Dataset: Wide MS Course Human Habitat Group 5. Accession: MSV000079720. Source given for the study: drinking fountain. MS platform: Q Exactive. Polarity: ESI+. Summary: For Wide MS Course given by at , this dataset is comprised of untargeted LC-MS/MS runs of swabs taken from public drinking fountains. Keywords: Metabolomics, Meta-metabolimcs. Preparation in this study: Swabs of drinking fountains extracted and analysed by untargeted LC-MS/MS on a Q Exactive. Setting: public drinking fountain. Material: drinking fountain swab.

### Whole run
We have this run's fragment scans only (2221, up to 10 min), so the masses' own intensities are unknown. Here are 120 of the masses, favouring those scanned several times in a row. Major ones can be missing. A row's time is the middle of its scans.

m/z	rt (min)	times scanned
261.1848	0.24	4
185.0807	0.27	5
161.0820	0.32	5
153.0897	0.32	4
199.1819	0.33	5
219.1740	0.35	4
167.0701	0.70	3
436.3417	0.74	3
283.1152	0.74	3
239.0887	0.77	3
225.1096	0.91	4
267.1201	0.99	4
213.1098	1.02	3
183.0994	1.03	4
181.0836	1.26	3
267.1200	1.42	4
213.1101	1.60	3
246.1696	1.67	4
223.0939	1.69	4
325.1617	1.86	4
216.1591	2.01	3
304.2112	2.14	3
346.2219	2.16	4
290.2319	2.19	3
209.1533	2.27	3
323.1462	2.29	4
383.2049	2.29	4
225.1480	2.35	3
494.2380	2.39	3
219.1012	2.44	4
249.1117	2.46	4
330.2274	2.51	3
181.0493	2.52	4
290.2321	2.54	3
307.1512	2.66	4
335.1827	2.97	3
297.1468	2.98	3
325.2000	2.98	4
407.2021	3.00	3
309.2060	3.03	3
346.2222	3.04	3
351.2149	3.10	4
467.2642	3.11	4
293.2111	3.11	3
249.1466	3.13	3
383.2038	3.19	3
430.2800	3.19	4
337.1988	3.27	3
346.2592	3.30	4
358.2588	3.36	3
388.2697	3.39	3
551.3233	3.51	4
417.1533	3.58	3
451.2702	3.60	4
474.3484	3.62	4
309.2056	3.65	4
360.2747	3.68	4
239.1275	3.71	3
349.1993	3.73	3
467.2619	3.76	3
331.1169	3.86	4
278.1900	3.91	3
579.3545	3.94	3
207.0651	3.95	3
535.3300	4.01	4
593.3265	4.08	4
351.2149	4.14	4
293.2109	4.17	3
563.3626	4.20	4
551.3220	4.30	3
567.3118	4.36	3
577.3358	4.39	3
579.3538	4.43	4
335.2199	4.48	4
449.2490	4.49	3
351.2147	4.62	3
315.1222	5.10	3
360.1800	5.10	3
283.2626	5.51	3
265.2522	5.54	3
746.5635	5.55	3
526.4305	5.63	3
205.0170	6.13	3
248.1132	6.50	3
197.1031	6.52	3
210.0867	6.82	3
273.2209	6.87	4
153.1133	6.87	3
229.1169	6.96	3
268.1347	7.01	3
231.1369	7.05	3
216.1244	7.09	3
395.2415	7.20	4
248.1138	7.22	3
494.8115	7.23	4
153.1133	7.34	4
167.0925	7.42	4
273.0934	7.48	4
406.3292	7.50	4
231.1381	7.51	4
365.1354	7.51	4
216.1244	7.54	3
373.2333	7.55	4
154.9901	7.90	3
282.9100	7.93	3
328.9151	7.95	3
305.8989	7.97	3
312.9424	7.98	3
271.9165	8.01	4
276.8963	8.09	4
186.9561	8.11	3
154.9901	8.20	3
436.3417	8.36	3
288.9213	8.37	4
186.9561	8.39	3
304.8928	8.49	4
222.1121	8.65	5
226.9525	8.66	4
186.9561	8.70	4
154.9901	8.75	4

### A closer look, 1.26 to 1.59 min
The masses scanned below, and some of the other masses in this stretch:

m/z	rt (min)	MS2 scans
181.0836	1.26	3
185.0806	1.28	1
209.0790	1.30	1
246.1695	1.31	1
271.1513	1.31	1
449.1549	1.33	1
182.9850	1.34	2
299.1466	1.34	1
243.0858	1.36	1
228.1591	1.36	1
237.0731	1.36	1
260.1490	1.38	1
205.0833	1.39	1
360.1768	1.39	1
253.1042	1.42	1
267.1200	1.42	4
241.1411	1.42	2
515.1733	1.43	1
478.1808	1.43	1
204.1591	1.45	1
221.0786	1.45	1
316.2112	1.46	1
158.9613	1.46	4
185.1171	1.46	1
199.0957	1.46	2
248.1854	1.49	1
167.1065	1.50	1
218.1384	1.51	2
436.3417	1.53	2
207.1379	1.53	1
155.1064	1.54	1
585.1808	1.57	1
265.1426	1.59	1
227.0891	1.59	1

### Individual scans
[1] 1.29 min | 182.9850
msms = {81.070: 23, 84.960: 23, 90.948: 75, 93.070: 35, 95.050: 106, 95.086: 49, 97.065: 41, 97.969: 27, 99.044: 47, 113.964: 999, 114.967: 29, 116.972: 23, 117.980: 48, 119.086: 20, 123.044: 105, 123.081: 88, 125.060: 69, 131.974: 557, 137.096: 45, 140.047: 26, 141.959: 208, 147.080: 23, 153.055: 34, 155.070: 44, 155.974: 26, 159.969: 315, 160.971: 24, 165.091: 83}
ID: Reads as iron adduct ion (FeC5H7N2O2+). A better scan would help confirm this.

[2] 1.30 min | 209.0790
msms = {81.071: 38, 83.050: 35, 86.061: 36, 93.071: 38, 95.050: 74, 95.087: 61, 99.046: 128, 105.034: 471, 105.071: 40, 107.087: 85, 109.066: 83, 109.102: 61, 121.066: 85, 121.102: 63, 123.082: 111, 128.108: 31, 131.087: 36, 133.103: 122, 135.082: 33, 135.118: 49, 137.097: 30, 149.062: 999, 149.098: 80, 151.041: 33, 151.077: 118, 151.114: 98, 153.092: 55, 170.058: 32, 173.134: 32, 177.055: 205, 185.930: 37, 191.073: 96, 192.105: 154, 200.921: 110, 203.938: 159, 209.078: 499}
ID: Ion C11H13O4+, likely [M+H]+ of C11H12O4; structure open. Much of the strong signal is not assigned to this ion.

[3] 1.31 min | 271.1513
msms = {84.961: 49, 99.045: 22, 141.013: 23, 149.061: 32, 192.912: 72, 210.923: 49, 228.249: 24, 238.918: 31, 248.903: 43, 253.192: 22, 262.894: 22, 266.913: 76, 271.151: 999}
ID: Likely inorganic or metal-containing ion.

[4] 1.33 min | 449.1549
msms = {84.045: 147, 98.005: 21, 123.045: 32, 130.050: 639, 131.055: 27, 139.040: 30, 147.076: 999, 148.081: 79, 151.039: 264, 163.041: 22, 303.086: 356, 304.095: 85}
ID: Ion C21H25N2O9+, likely [M+H]+ of C21H24N2O9; structure open.
Possible structures for C21H24N2O9 [M+H]+ (probability): NC(=O)CCC(NCc1c(O)cc(O)c2c1OC(c1ccc(O)c(O)c1)C(O)C2)C(=O)O (in silico) 15%; none of these 85%
Peak formulas, by exact mass: 84.045: C4H6NO+; 130.050: C5H8NO3+; 147.076: C5H11N2O3+; 151.039: C8H7O3+; 303.086: C16H15O6+ (loss of C5H10N2O3)

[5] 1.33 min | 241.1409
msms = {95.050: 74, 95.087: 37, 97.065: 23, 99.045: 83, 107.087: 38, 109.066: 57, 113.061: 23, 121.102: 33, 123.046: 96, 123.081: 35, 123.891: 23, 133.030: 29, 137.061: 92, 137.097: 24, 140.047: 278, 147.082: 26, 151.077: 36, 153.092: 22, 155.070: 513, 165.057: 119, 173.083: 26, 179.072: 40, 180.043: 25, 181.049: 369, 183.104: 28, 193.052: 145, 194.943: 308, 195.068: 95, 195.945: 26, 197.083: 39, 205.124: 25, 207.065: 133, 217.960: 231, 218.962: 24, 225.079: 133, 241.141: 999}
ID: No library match. Formula: undetermined.

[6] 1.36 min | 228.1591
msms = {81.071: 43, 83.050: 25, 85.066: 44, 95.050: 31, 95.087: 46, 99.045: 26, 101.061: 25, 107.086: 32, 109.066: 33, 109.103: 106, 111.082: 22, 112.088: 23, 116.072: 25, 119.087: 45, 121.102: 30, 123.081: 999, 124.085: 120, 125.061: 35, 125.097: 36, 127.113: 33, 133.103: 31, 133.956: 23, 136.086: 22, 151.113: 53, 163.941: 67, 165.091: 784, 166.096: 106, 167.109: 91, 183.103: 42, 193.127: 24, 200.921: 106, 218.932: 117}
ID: Ion C12H22NO3+, likely [M+NH4]+ of C12H18O3; structure open. A better scan would help confirm this.
Peak formulas, by exact mass: 81.071: C6H9+ (loss of C6H13NO3); 85.066: C5H9O+ (loss of C7H13NO2); 165.091: C10H13O2+

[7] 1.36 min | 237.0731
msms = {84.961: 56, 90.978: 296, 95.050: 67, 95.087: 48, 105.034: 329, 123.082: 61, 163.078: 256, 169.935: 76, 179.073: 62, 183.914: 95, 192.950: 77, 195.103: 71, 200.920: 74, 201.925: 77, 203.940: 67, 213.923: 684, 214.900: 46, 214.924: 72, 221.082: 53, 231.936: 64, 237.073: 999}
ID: Ion formula C10H14NaO5+; adduct and structure open. Another ion of the same compound would help confirm this.

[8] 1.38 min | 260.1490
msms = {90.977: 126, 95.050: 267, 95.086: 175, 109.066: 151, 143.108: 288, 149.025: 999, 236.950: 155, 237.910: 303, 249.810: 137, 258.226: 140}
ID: Ion formula probably C12H22NO5+. Much of the strong signal is not assigned to this ion.

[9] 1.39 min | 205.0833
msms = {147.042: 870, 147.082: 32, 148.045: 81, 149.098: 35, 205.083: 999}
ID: Ion formula probably C10H14NaO3+. A better scan would help confirm this.
Peak formulas, by exact mass: 147.042: C7H8NaO2+ (loss of C3H6O); 205.083: C10H14NaO3+ (precursor)

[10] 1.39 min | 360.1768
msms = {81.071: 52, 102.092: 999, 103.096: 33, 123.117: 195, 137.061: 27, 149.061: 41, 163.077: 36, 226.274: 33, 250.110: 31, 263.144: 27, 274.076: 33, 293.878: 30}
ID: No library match. Formula: undetermined. Fragments with one fitting formula: 123.117 C9H15+, 102.092 C5H12NO+, 81.071 C6H9+.

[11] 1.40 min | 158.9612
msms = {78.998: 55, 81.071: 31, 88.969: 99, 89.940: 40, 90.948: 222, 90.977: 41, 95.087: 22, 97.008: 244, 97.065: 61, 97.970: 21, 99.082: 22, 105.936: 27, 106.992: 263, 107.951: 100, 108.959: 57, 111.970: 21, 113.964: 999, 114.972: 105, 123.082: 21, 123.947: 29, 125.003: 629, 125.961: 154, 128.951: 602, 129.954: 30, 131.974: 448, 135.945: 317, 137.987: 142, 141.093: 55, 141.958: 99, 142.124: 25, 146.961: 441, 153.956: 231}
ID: Likely inorganic or metal-containing ion.

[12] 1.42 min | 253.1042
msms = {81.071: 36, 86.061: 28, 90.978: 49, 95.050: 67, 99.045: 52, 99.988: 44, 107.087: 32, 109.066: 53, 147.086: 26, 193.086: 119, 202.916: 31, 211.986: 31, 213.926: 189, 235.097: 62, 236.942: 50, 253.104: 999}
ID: Ion formula probably C11H18NaO5+. A better scan would help confirm this.

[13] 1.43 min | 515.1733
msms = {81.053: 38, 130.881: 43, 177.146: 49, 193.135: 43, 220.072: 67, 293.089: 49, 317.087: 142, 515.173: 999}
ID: Ion formula probably C21H32NaO13+. A better scan would help confirm this.

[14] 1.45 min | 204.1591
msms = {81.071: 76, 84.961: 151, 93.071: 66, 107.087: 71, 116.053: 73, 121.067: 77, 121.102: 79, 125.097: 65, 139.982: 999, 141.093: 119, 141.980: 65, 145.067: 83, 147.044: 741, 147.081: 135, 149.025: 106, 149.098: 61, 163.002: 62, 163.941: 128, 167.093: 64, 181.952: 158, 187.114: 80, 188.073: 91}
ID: Ion formula probably C10H22NO3+. This spectrum alone may not be enough to confirm it. Much of the strong signal is not assigned to this ion.

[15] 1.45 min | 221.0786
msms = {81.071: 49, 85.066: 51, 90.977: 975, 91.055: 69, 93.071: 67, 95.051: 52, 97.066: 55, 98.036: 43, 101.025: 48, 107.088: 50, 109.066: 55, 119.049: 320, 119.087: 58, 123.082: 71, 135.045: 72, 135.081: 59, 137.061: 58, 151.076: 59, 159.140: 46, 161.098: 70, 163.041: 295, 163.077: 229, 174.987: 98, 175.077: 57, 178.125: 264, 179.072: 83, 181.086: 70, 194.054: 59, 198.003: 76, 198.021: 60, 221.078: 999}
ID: Ion formula probably C10H14NaO4+. A better scan would help confirm this. Much of the strong signal is not assigned to this ion.

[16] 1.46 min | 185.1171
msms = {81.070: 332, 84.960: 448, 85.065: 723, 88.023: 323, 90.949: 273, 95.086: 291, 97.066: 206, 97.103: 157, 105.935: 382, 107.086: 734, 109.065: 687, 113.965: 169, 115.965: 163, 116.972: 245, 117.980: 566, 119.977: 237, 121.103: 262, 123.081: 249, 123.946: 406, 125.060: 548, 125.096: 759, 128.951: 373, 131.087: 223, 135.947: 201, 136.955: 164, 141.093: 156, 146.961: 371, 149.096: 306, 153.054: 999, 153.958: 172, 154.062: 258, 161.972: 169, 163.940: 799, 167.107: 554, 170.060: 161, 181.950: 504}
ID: Ion C10H17O3+, likely [M+H]+ of C10H16O3; structure open. Much of the strong signal is not assigned to this ion.

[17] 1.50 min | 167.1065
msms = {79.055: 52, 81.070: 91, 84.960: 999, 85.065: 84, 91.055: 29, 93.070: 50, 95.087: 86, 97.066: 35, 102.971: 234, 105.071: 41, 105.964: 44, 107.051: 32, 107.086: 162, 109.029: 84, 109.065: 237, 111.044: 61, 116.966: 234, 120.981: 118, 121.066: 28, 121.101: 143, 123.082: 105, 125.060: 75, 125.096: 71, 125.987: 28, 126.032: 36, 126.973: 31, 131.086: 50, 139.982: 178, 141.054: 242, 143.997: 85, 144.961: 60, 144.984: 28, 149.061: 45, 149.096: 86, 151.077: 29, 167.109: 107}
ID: Appears at about the same time as scan 16, and together they fit one molecule, C10H16O3, as [M+H]+ there and [M+H-H2O]+ here. The ion is then C10H15O2+.

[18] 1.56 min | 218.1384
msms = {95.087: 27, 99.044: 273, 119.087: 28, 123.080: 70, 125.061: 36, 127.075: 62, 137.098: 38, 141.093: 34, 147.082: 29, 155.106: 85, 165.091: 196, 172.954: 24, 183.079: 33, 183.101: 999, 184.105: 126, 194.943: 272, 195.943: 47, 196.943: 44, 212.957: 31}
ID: Ion formula C10H20NO4+; adduct and structure open. A better scan would help confirm this.
Peak formulas, by exact mass: 99.044: C5H7O2+ (loss of C5H13NO2); 127.075: C7H11O2+ (loss of C3H9NO2); 155.106: C9H15O2+ (loss of CH5NO2); 165.091: C10H13O2+ (loss of 2 H2O + NH3); 183.101: C10H15O3+ (loss of H2O + NH3)

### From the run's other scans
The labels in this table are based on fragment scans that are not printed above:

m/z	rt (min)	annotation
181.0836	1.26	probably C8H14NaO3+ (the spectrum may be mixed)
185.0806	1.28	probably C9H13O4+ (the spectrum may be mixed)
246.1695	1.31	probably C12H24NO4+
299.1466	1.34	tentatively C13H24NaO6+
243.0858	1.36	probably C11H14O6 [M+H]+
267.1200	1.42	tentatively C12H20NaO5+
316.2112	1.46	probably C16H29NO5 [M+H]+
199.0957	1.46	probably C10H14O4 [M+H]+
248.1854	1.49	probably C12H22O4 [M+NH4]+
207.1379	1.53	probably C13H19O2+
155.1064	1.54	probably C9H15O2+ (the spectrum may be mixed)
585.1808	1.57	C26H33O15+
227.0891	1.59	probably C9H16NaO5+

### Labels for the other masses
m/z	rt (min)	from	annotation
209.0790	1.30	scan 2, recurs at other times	probably C11H12O4 [M+H]+ (the spectrum may be mixed) (perhaps background, or a peak's tail)
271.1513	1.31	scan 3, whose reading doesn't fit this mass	unknown
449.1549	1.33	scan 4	probably C21H24N2O9 [M+H]+
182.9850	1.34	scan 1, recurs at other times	probably an iron adduct ion (perhaps background, or a peak's tail)
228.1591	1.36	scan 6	probably C12H18O3 [M+NH4]+
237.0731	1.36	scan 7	probably C10H14NaO5+
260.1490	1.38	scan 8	tentatively C12H22NO5+ (the spectrum may be mixed)
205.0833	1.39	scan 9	tentatively C10H14NaO3+
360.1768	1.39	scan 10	unknown
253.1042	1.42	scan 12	tentatively C11H18NaO5+
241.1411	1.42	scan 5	unknown
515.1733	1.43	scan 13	tentatively C21H32NaO13+
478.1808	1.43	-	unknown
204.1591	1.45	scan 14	tentatively C10H22NO3+ (the spectrum may be mixed)
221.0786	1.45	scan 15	tentatively C10H14NaO4+ (the spectrum may be mixed)
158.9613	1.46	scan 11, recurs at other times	probably an inorganic or metal-containing ion (perhaps background, or a peak's tail)
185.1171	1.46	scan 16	probably C10H16O3 [M+H]+ (the spectrum may be mixed)
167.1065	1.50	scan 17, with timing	probably [M+H-H2O]+ of the molecule that gives 185.1171 (C10H16O3)
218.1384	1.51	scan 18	probably C10H20NO4+
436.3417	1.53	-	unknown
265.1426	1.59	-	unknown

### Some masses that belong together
- At 1.46 min, 2 masses probably come from one molecule, C10H16O3: 185.1171 [M+H]+ and 167.1065 [M+H-H2O]+.